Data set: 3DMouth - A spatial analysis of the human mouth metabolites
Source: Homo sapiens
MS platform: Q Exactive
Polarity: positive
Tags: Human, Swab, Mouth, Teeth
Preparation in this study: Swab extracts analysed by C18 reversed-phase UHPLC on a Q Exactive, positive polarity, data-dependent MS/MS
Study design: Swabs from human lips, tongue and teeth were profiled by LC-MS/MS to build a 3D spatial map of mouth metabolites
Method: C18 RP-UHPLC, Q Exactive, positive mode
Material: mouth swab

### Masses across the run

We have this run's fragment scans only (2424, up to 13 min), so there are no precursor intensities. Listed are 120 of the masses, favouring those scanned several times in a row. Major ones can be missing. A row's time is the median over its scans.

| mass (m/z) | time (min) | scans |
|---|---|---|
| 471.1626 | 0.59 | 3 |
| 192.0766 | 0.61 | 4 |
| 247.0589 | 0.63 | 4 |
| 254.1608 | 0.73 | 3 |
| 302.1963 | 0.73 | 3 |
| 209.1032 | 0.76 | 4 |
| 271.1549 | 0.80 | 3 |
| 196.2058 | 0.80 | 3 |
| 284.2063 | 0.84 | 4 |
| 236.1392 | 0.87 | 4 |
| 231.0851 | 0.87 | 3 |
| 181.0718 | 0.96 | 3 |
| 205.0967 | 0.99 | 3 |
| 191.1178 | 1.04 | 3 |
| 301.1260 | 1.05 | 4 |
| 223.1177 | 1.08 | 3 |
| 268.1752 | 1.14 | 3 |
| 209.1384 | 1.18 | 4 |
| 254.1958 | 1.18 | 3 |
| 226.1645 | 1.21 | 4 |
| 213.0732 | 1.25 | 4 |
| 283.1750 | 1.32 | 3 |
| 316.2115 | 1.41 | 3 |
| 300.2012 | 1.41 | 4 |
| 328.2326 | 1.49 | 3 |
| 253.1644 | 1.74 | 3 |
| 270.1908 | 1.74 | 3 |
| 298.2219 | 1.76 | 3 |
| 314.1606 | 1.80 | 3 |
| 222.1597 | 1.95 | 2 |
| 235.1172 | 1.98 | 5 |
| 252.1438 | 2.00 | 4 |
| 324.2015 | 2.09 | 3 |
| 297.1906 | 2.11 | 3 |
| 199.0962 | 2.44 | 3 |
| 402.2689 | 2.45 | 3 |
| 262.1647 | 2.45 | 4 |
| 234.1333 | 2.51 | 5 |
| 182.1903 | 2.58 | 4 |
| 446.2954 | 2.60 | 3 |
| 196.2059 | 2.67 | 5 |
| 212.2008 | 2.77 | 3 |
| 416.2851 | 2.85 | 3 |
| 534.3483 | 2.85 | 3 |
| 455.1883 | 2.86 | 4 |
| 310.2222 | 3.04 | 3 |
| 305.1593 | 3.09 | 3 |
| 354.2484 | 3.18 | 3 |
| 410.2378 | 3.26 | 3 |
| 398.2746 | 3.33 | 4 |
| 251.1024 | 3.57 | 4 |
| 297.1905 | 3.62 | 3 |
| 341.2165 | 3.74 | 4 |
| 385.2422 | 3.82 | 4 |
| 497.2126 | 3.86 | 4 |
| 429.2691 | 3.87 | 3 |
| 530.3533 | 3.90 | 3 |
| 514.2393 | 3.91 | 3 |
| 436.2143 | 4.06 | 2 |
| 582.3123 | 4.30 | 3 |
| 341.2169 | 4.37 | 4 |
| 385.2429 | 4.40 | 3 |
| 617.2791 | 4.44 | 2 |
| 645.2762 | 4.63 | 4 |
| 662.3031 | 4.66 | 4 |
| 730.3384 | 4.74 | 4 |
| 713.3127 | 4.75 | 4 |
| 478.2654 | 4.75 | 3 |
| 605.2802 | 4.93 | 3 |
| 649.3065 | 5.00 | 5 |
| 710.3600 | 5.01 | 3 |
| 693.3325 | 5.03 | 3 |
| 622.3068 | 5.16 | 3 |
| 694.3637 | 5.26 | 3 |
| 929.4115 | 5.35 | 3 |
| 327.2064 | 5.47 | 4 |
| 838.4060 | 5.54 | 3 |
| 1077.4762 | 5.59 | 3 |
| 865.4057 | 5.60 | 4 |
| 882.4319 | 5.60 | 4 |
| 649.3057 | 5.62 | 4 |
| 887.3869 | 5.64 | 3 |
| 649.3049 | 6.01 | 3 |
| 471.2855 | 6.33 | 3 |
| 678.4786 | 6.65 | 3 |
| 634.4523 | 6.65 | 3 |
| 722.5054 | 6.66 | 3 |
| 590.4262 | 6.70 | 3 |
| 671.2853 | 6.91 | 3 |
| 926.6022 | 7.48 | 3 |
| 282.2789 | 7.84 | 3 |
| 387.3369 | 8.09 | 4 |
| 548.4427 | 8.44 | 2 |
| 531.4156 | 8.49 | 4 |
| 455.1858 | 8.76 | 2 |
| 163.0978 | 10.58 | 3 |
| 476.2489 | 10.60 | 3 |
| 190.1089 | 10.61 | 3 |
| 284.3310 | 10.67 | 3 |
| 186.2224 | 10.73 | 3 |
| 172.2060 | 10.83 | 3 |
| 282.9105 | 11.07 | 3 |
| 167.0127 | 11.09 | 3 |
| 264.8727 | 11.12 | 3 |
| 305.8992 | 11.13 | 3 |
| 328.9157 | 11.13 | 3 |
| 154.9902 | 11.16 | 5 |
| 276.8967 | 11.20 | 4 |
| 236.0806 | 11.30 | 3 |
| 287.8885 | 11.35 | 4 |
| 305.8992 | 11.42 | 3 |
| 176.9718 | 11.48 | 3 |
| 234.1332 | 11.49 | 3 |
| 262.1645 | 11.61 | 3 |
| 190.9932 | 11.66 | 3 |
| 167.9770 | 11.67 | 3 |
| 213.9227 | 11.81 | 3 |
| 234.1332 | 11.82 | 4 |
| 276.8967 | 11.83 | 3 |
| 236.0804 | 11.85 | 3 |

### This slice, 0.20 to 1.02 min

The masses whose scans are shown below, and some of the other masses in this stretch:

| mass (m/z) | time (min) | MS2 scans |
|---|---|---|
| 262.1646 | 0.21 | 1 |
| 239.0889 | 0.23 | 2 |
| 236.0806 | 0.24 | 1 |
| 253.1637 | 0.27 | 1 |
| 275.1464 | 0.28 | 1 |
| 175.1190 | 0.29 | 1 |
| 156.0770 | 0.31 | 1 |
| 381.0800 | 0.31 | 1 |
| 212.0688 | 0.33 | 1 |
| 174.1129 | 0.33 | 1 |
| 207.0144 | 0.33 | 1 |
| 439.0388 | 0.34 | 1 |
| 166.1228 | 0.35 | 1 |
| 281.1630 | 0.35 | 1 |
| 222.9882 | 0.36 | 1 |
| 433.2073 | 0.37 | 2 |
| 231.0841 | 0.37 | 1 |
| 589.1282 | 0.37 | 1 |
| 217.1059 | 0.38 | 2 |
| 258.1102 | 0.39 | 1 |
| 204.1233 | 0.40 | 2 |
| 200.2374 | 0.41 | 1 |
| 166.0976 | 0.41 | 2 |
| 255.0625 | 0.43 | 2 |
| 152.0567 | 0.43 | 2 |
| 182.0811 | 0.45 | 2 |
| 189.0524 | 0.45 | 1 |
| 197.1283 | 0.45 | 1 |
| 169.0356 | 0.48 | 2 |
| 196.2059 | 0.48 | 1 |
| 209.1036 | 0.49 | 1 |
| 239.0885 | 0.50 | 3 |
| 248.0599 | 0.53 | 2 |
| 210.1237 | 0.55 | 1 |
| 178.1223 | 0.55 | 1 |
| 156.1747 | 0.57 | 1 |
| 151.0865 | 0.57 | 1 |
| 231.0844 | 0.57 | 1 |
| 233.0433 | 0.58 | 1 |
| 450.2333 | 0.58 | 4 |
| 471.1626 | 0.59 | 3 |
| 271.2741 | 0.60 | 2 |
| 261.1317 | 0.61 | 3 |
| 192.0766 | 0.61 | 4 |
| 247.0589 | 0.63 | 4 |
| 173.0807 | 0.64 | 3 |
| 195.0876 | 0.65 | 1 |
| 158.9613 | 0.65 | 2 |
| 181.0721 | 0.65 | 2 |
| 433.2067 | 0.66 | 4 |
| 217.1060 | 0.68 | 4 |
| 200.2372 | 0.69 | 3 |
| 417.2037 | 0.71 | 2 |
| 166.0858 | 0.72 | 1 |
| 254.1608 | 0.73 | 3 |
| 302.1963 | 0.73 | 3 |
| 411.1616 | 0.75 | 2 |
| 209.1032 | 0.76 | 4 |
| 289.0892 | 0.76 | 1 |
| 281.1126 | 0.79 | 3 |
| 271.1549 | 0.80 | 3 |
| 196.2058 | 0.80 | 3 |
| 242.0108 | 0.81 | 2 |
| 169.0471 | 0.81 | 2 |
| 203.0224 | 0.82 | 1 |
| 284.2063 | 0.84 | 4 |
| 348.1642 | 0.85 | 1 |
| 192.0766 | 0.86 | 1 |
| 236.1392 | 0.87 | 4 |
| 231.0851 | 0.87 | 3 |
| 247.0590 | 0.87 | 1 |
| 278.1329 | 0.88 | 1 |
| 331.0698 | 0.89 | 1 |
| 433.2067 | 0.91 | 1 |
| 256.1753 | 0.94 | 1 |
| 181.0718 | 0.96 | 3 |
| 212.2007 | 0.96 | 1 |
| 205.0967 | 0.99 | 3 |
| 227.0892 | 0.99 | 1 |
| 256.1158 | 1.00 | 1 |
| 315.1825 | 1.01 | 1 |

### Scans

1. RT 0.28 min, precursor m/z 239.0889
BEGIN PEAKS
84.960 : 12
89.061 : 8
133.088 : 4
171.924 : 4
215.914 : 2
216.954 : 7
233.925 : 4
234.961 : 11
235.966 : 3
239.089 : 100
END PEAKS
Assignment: Reads as inorganic or metal-containing ion. This scan alone may not settle the call. Estimated probability 0.76.

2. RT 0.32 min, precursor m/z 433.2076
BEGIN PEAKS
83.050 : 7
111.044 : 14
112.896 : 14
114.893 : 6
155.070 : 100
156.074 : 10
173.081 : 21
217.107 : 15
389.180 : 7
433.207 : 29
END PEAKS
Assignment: Tentatively 1,4,7,14,17,20-hexaoxacyclohexacosane-8,13,21,26-tetrone, O=C1CCCCC(=O)OCCOCCOC(=O)CCCCC(=O)OCCOCCO1 (C20H32O10, [M+H]+). Estimated probability 0.66. Likely class: Carboxylic acids and derivatives.
Peaks: 433.207 C20H33O10+ precursor; 389.180 C18H29O9+ (C2H4O lost); 217.107 C10H17O5+; 111.044 C6H7O2+; 83.050 C5H7O+
Ranked candidates for C20H32O10 [M+H]+: 66% 1,4,7,14,17,20-hexaoxacyclohexacosane-8,13,21,26-tetrone, O=C1CCCCC(=O)OCCOCCOC(=O)CCCCC(=O)OCCOCCO1; 34% none of these

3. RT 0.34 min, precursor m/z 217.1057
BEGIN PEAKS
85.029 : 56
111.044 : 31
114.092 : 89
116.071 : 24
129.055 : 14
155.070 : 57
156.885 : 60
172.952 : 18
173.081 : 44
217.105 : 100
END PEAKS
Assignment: Tentatively Azimexon, CC(C)(N1CC1C#N)N1CC1C(N)=O (C9H14N4O, [M+Na]+). This scan alone may not settle the call. Estimated probability 0.54.
Peaks: 217.105 C9H14N4NaO+ precursor; 114.092 C6H12NO+
Ranked candidates for C9H14N4O [M+Na]+: 54% Azimexon, CC(C)(N1CC1C#N)N1CC1C(N)=O; 46% none of these

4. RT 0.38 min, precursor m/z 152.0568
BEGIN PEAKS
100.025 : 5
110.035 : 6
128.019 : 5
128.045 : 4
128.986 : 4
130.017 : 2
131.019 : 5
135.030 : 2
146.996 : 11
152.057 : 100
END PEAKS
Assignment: Composition C5H6N5O+; not identified further.

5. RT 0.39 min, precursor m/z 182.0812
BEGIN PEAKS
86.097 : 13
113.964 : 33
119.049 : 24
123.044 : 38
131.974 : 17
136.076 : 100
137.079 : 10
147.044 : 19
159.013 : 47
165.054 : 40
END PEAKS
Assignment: Likely Tyrosine, NC(Cc1ccc(O)cc1)C(=O)O (C9H11NO3, [M+H]+). Estimated probability 0.84. Likely class: Carboxylic acids and derivatives.
Peaks: 165.054 C9H9O3+ (NH3 lost); 147.044 C9H7O2+ (H2O + NH3 lost); 136.076 C8H10NO+ tyrosine immonium; 123.044 C7H7O2+ (C2H5NO lost); 119.049 C8H7O+ (CH5NO2 lost)
Ranked candidates for C9H11NO3 [M+H]+: 84% Tyrosine, NC(Cc1ccc(O)cc1)C(=O)O; 16% none of these

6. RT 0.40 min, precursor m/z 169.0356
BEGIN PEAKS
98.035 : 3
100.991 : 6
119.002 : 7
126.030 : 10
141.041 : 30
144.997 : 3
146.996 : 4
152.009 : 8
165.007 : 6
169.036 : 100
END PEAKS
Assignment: Tentatively Uric acid, O=c1[nH]c(=O)c2[nH]c(O)nc2[nH]1 or a related isomer (C5H4N4O3, [M+H]+). This scan alone may not settle the call. Estimated probability 0.51.
Peaks: 169.036 C5H5N4O3+ precursor; 141.041 C4H5N4O2+ (CO lost); 126.030 C4H4N3O2+ (HNCO lost); 98.035 C3H4N3O+ (C2HNO2 lost)

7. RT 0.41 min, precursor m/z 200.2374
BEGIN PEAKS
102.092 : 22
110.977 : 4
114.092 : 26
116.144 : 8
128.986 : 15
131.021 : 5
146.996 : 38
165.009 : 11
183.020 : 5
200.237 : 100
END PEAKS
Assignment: Best ion formula, uncertain: C13H30N+. Much of the strong signal is not assigned to this ion.

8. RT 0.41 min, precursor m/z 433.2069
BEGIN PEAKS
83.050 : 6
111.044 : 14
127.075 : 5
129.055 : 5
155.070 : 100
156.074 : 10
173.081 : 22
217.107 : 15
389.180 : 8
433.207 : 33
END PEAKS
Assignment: Tentatively 1,4,7,14,17,20-hexaoxacyclohexacosane-8,13,21,26-tetrone, O=C1CCCCC(=O)OCCOCCOC(=O)CCCCC(=O)OCCOCCO1 (C20H32O10, [M+H]+). Estimated probability 0.67.
Peaks: 433.207 C20H33O10+ precursor; 389.180 C18H29O9+ (C2H4O lost); 217.107 C10H17O5+; 129.055 C6H9O3+; 127.075 C7H11O2+; 111.044 C6H7O2+; 83.050 C5H7O+
Ranked candidates for C20H32O10 [M+H]+: 67% 1,4,7,14,17,20-hexaoxacyclohexacosane-8,13,21,26-tetrone, O=C1CCCCC(=O)OCCOCCOC(=O)CCCCC(=O)OCCOCCO1; 33% none of these

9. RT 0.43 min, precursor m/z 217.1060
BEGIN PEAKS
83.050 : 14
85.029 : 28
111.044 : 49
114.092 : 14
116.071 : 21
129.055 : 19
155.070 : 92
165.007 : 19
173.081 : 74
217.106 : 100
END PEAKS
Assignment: Best ion formula, uncertain: C9H14N4NaO+. This scan alone may not settle the call. Estimated probability 0.87.
Peaks: 217.106 C9H14N4NaO+ precursor; 114.092 C6H12NO+; 83.050 C5H7O+

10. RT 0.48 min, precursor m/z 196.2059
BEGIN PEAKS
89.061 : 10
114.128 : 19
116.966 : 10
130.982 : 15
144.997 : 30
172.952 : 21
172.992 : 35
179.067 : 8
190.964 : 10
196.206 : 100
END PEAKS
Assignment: Best ion formula, uncertain: C13H26N+. This scan alone may not settle the call. Much of the strong signal is not assigned to this ion.

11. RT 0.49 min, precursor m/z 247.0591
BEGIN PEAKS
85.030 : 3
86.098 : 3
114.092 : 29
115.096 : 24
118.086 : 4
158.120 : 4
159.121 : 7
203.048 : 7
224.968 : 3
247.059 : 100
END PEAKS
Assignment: Best ion formula, uncertain: C9H12KN4O2+. Another ion of the same compound would help confirm this.

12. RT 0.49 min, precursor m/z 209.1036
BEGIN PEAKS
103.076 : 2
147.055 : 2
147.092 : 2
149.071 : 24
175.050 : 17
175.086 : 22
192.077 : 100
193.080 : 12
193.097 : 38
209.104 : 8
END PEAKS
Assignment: Likely formula C9H12N4O2 ([M+H]+, ion C9H13N4O2+). Estimated probability 0.72.
Peaks: 209.104 C9H13N4O2+ precursor; 192.077 C9H10N3O2+ (NH3 lost); 149.071 C8H9N2O+ (CH4N2O lost)
Ranked candidates for C9H12N4O2 [M+H]+: 41% [3-(carbamoylamino)-4-methylphenyl]urea, Cc1ccc(NC(N)=O)cc1NC(N)=O; 3% [3-(carbamoylamino)-2-methylphenyl]urea, Cc1c(NC(N)=O)cccc1NC(N)=O; 56% none of these

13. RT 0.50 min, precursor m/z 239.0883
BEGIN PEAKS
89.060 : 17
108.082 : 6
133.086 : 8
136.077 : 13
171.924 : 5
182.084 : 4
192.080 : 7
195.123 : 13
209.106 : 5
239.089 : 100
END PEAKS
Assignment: Composition C10H16NaO5+; not identified further. Another ion of the same compound would help confirm this.

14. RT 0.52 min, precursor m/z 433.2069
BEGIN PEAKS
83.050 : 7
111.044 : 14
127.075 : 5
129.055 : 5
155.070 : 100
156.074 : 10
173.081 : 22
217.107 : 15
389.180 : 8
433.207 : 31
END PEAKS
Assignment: Tentatively 1,4,7,14,17,20-hexaoxacyclohexacosane-8,13,21,26-tetrone, O=C1CCCCC(=O)OCCOCCOC(=O)CCCCC(=O)OCCOCCO1 (C20H32O10, [M+H]+). Estimated probability 0.67.
Peaks: 433.207 C20H33O10+ precursor; 389.180 C18H29O9+ (C2H4O lost); 217.107 C10H17O5+; 129.055 C6H9O3+; 127.075 C7H11O2+; 111.044 C6H7O2+; 83.050 C5H7O+
Ranked candidates for C20H32O10 [M+H]+: 67% 1,4,7,14,17,20-hexaoxacyclohexacosane-8,13,21,26-tetrone, O=C1CCCCC(=O)OCCOCCOC(=O)CCCCC(=O)OCCOCCO1; 33% none of these

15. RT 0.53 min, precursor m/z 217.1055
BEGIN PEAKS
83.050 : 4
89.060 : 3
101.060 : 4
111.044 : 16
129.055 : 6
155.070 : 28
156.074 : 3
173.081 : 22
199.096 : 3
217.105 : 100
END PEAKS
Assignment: Tentatively Lactone G (AA-DEG), O=C1CCCCC(=O)OCCOCCO1 (C10H16O5, [M+H]+). Estimated probability 0.63.
Peaks: 199.096 C10H15O4+ (H2O lost); 129.055 C6H9O3+ (C4H8O2 lost); 111.044 C6H7O2+; 101.060 C5H9O2+; 89.060 C4H9O2+; 83.050 C5H7O+
Ranked candidates for C10H16O5 [M+H]+: 63% Lactone G (AA-DEG), O=C1CCCCC(=O)OCCOCCO1; 37% none of these

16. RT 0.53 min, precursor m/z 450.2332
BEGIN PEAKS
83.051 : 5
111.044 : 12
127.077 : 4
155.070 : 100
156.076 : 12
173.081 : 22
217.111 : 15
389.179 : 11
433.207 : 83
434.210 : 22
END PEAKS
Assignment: Likely 1,4,7,14,17,20-hexaoxacyclohexacosane-8,13,21,26-tetrone, O=C1CCCCC(=O)OCCOCCOC(=O)CCCCC(=O)OCCOCCO1 (C20H32O10, [M+NH4]+). Estimated probability 0.73.
Peaks: 433.207 C20H33O10+ (NH3 lost); 389.179 C18H29O9+ (C2H7NO lost); 127.077 C7H11O2+; 111.044 C6H7O2+; 83.051 C5H7O+
Ranked candidates for C20H32O10 [M+NH4]+: 73% 1,4,7,14,17,20-hexaoxacyclohexacosane-8,13,21,26-tetrone, O=C1CCCCC(=O)OCCOCCOC(=O)CCCCC(=O)OCCOCCO1; 27% none of these

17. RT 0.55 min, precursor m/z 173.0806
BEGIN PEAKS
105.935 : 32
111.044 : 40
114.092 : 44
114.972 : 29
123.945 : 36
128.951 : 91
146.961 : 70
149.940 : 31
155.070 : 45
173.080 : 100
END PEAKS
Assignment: Composition C8H13O4+; not identified further. This scan alone may not settle the call. Much of the strong signal is not assigned to this ion.

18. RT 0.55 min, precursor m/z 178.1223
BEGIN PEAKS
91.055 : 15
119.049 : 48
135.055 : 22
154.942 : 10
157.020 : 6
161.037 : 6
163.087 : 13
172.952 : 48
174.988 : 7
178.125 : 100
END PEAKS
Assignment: Best ion formula, uncertain: C11H16NO+.

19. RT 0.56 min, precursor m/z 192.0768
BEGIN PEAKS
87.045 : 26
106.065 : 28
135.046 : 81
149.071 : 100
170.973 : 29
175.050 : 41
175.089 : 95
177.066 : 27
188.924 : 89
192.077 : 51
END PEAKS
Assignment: Likely formula C9H9N3O2 ([M+H]+, ion C9H10N3O2+). Estimated probability 0.87.
Peaks: 192.077 C9H10N3O2+ precursor; 175.050 C9H7N2O2+ (NH3 lost); 149.071 C8H9N2O+ (HNCO lost); 135.046 C8H7O2+ (CH3N3 lost); 106.065 C7H8N+ (C2H2N2O2 lost); 87.045 C4H7O2+

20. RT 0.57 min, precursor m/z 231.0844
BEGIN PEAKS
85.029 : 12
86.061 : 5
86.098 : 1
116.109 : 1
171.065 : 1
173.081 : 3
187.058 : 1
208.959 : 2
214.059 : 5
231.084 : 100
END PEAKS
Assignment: Appears at about the same time as scan 12, and the two masses fit one molecule, C9H12N4O2, as [M+H]+ there and [M+Na]+ here. That would make the ion C9H12N4NaO2+.
Peaks: 231.084 C9H12N4NaO2+ precursor; 214.059 C9H9N3NaO2+ (NH3 lost); 187.058 C7H8N4NaO+ (C2H4O lost); 171.065 C7H8N4Na+ (C2H4O2 lost); 86.061 C4H8NO+; 85.029 C4H5O2+

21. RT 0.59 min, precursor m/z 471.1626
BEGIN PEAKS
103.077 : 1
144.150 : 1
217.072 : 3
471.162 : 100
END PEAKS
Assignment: Tentatively 1,4,7,14,17,20-hexaoxacyclohexacosane-8,13,21,26-tetrone, O=C1CCCCC(=O)OCCOCCOC(=O)CCCCC(=O)OCCOCCO1 (C20H32O10, [M+K]+). Estimated probability 0.61. Likely class: Carboxylic acids and derivatives. Another ion of the same compound would help confirm this.
Peaks: 471.162 C20H32KO10+ precursor; 217.072 C9H13O6+; 103.077 C5H11O2+

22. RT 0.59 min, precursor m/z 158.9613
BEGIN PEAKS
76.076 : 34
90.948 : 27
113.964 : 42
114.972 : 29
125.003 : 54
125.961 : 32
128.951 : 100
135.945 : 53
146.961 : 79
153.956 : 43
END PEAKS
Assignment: Reads as salt cluster ion. Estimated probability 0.80.

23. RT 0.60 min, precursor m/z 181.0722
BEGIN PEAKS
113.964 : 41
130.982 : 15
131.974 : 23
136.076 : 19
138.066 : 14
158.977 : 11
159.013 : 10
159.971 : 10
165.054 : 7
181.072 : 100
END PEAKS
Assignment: Likely formula C7H8N4O2 ([M+H]+, ion C7H9N4O2+).

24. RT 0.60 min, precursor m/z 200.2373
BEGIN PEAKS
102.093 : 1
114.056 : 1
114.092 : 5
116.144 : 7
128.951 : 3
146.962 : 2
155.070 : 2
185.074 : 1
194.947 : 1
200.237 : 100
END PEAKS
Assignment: Best ion formula, uncertain: C13H30N+.

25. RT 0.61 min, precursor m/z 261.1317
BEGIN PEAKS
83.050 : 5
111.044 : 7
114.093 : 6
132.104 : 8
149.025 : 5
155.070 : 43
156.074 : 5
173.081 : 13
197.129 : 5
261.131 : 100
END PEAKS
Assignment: Likely magnesium adduct ion: MgC12H19N3O2+. Estimated probability 0.65.

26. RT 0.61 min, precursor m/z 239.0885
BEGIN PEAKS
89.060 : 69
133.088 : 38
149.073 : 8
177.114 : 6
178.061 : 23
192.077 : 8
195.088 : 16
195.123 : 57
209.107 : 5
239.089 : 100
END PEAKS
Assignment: Tentatively Lactone G (AA-DEG), O=C1CCCCC(=O)OCCOCCO1 or a related isomer (C10H16O5, [M+Na]+). Another ion of the same compound would help confirm this. Estimated probability 0.66.
Peaks: 239.089 C10H16NaO5+ precursor; 89.060 C4H9O2+

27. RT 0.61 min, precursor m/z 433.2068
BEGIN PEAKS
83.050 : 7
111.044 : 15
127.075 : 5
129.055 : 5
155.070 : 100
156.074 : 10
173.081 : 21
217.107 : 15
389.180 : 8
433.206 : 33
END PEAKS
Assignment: Tentatively 1,4,7,14,17,20-hexaoxacyclohexacosane-8,13,21,26-tetrone, O=C1CCCCC(=O)OCCOCCOC(=O)CCCCC(=O)OCCOCCO1 (C20H32O10, [M+H]+). Estimated probability 0.67.
Peaks: 433.206 C20H33O10+ precursor; 389.180 C18H29O9+ (C2H4O lost); 217.107 C10H17O5+; 129.055 C6H9O3+; 127.075 C7H11O2+; 111.044 C6H7O2+; 83.050 C5H7O+
Ranked candidates for C20H32O10 [M+H]+: 67% 1,4,7,14,17,20-hexaoxacyclohexacosane-8,13,21,26-tetrone, O=C1CCCCC(=O)OCCOCCOC(=O)CCCCC(=O)OCCOCCO1; 33% none of these

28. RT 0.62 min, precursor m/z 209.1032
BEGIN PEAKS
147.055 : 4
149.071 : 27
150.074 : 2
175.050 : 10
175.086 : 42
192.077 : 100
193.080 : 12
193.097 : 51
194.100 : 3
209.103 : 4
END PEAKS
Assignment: Likely formula C9H12N4O2 ([M+H]+, ion C9H13N4O2+). Estimated probability 0.72.
Peaks: 209.103 C9H13N4O2+ precursor; 192.077 C9H10N3O2+ (NH3 lost); 149.071 C8H9N2O+ (CH4N2O lost)
Ranked candidates for C9H12N4O2 [M+H]+: 41% [3-(carbamoylamino)-4-methylphenyl]urea, Cc1ccc(NC(N)=O)cc1NC(N)=O; 3% [3-(carbamoylamino)-2-methylphenyl]urea, Cc1c(NC(N)=O)cccc1NC(N)=O; 56% none of these

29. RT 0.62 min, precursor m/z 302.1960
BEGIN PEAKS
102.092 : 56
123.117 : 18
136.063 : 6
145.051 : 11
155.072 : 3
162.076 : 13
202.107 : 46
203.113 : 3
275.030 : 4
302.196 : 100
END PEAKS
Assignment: Tentatively CC1(C)CC(O)CC(C)(C)N1CCOC(=O)CCC(=O)O (C15H27NO5, [M+H]+). Estimated probability 0.51.
Peaks: 302.196 C15H28NO5+ precursor; 202.107 C9H16NO4+; 162.076 C6H12NO4+; 145.051 C6H9O4+; 123.117 C9H15+; 102.092 C5H12NO+
Ranked candidates for C15H27NO5 [M+H]+: 51% CC1(C)CC(O)CC(C)(C)N1CCOC(=O)CCC(=O)O; 49% none of these

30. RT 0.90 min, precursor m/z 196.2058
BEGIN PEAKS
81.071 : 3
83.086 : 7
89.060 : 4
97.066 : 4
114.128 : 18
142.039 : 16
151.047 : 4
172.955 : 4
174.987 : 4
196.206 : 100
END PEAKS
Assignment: Composition C13H26N+; not identified further. This scan alone may not settle the call.

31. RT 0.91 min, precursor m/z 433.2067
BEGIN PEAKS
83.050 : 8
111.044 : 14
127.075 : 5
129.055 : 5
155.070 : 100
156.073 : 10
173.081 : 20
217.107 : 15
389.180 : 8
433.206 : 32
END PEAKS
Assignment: Tentatively 1,4,7,14,17,20-hexaoxacyclohexacosane-8,13,21,26-tetrone, O=C1CCCCC(=O)OCCOCCOC(=O)CCCCC(=O)OCCOCCO1 (C20H32O10, [M+H]+). Estimated probability 0.67. Likely class: Carboxylic acids and derivatives.
Peaks: 433.206 C20H33O10+ precursor; 389.180 C18H29O9+ (C2H4O lost); 217.107 C10H17O5+; 129.055 C6H9O3+; 127.075 C7H11O2+; 111.044 C6H7O2+; 83.050 C5H7O+
Ranked candidates for C20H32O10 [M+H]+: 67% 1,4,7,14,17,20-hexaoxacyclohexacosane-8,13,21,26-tetrone, O=C1CCCCC(=O)OCCOCCOC(=O)CCCCC(=O)OCCOCCO1; 33% none of these

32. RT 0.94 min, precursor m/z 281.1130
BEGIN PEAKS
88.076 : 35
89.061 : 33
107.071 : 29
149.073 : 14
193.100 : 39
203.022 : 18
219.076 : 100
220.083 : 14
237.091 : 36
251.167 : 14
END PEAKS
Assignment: Best ion formula, uncertain: C13H17N2O5+. This scan alone may not settle the call. Estimated probability 0.70.
Peaks: 219.076 C11H11N2O3+ (C2H6O2 lost); 149.073 C8H9N2O+; 107.071 C4H11O3+; 89.061 C4H9O2+; 88.076 C4H10NO+
Ranked candidates for C13H18N2O6 [M+H-H2O]+: 16% Cc1ccc(NC(=O)OCCO)cc1NC(=O)OCCO; 84% none of these

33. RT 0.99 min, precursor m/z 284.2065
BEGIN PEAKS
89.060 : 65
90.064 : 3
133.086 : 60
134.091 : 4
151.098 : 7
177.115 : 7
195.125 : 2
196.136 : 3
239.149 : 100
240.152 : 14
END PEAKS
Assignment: Tentatively 3,6,9,12,15-Pentaoxaheptadecan-1-ol, CCOCCOCCOCCOCCOCCO (C12H26O6, [M+NH4]+). Estimated probability 0.55.
Peaks: 239.149 C10H23O6+ (C2H7N lost); 151.098 C6H15O4+; 89.060 C4H9O2+
Ranked candidates for C12H26O6 [M+NH4]+: 55% 3,6,9,12,15-Pentaoxaheptadecan-1-ol, CCOCCOCCOCCOCCOCCO; 45% none of these

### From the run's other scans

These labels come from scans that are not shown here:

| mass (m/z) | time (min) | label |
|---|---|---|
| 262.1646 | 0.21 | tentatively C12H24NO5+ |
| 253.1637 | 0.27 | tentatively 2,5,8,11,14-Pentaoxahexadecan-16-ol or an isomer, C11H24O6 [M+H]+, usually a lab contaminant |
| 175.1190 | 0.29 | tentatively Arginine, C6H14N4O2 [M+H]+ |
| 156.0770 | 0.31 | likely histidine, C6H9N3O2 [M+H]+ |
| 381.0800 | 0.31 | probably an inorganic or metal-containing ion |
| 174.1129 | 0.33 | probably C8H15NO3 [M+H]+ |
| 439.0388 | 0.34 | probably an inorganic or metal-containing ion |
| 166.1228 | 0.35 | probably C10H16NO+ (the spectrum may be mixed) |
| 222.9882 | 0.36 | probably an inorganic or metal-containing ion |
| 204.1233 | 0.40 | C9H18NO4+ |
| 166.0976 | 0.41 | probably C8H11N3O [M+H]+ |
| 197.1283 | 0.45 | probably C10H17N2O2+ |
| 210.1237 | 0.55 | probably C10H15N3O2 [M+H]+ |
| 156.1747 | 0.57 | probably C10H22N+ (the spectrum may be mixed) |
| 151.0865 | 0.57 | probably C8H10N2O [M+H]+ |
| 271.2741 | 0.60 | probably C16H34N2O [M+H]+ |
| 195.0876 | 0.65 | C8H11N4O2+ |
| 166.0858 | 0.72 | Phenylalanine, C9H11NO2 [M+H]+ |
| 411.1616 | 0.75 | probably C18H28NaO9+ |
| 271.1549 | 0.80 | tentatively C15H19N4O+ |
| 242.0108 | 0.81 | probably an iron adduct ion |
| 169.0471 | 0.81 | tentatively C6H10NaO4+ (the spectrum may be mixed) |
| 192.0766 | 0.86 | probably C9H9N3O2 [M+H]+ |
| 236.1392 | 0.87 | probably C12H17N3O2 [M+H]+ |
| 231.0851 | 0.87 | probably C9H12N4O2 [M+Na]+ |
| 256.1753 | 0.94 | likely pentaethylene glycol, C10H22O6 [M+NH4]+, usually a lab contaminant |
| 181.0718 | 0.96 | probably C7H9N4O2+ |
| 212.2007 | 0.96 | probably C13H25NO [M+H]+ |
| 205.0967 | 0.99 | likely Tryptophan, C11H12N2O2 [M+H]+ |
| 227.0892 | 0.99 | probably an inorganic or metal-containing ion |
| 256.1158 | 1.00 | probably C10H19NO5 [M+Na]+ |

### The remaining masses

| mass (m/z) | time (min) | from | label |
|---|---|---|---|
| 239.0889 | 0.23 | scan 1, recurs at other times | probably an inorganic or metal-containing ion (perhaps background, or a peak's tail) |
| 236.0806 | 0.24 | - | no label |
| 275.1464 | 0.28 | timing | probably [M+Na]+ of the molecule that gives 253.1637 (tentatively 2,5,8,11,14-Pentaoxahexadecan-16-ol or an isomer), usually a lab contaminant |
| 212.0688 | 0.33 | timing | probably [M+K]+ of the molecule that gives 174.1129 (C8H15NO3) |
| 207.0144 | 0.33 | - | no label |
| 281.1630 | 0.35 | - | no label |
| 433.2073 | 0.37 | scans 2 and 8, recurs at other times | tentatively 1,4,7,14,17,20-hexaoxacyclohexacosane-8,13,21,26-tetrone, C20H32O10 [M+H]+, usually a lab contaminant (perhaps background, or a peak's tail) |
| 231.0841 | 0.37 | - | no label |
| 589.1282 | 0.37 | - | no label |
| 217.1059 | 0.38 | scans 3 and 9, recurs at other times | tentatively Azimexon, C9H14N4O [M+Na]+ (perhaps background, or a peak's tail) |
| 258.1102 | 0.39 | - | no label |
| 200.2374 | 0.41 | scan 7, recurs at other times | tentatively C13H30N+ (the spectrum may be mixed) (perhaps background, or a peak's tail) |
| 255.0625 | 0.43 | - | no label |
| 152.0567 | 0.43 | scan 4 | probably C5H6N5O+ |
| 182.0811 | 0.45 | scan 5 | likely Tyrosine, C9H11NO3 [M+H]+ |
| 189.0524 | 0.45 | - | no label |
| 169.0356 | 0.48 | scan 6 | tentatively Uric acid or an isomer, C5H4N4O3 [M+H]+ |
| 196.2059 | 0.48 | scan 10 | tentatively C13H26N+ (the spectrum may be mixed) |
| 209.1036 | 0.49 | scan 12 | probably C9H12N4O2 [M+H]+ |
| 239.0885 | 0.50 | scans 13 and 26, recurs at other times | tentatively Lactone G (AA-DEG) or an isomer, C10H16O5 [M+Na]+, usually a lab contaminant (perhaps background, or a peak's tail) |
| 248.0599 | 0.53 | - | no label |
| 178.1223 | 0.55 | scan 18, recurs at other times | tentatively C11H16NO+ (perhaps background, or a peak's tail) |
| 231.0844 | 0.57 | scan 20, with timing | probably [M+Na]+ of the molecule that gives 209.1036 (C9H12N4O2) |
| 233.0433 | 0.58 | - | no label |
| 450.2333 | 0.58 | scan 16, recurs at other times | likely 1,4,7,14,17,20-hexaoxacyclohexacosane-8,13,21,26-tetrone, C20H32O10 [M+NH4]+, usually a lab contaminant (perhaps background, or a peak's tail) |
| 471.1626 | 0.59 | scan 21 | tentatively 1,4,7,14,17,20-hexaoxacyclohexacosane-8,13,21,26-tetrone, C20H32O10 [M+K]+, usually a lab contaminant |
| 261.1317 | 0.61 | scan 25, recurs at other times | probably a magnesium adduct ion (perhaps background, or a peak's tail) |
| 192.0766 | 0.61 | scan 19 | probably C9H9N3O2 [M+H]+ |
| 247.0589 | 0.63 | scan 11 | tentatively C9H12KN4O2+ |
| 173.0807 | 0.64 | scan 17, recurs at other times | probably C8H13O4+ (the spectrum may be mixed) (perhaps background, or a peak's tail) |
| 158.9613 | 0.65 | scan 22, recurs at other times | probably a salt cluster ion (perhaps background, or a peak's tail) |
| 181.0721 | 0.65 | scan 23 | probably C7H8N4O2 [M+H]+ |
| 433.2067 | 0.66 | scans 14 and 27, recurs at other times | tentatively 1,4,7,14,17,20-hexaoxacyclohexacosane-8,13,21,26-tetrone, C20H32O10 [M+H]+, usually a lab contaminant (perhaps background, or a peak's tail) |
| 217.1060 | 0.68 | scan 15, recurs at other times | tentatively Lactone G (AA-DEG), C10H16O5 [M+H]+, usually a lab contaminant (perhaps background, or a peak's tail) |
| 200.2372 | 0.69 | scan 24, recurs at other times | tentatively C13H30N+ (perhaps background, or a peak's tail) |
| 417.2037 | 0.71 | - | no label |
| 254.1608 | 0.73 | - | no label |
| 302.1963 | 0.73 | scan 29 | tentatively CC1(C)CC(O)CC(C)(C)N1CCOC(=O)CCC(=O)O, C15H27NO5 [M+H]+, usually a lab contaminant |
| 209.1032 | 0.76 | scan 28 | probably C9H12N4O2 [M+H]+ |
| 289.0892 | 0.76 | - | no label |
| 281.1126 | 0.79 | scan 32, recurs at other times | tentatively C13H17N2O5+ (perhaps background, or a peak's tail) |
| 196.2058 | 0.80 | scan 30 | probably C13H26N+ |
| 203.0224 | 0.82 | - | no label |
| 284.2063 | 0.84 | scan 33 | tentatively 3,6,9,12,15-Pentaoxaheptadecan-1-ol, C12H26O6 [M+NH4]+, usually a lab contaminant |
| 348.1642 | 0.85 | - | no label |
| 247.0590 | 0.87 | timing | probably [M+K]+ of the molecule that gives 231.0851 (C9H12N4O2) |
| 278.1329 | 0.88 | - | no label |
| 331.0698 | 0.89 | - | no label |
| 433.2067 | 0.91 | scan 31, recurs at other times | tentatively 1,4,7,14,17,20-hexaoxacyclohexacosane-8,13,21,26-tetrone, C20H32O10 [M+H]+, usually a lab contaminant (perhaps background, or a peak's tail) |
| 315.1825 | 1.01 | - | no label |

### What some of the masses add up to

- At 0.27 min, 2 masses probably come from one molecule, tentatively 2,5,8,11,14-Pentaoxahexadecan-16-ol or an isomer (C11H24O6), usually a lab contaminant: 253.1637 [M+H]+ and 275.1464 [M+Na]+.
- At 0.33 min, 2 masses probably come from one molecule, C8H15NO3: 174.1129 [M+H]+ and 212.0688 [M+K]+.
- At 0.49 min, 2 masses probably come from one molecule, C9H12N4O2: 209.1036 [M+H]+ and 231.0844 [M+Na]+.
- At 0.87 min, 2 masses probably come from one molecule, C9H12N4O2: 231.0851 [M+Na]+ and 247.0590 [M+K]+.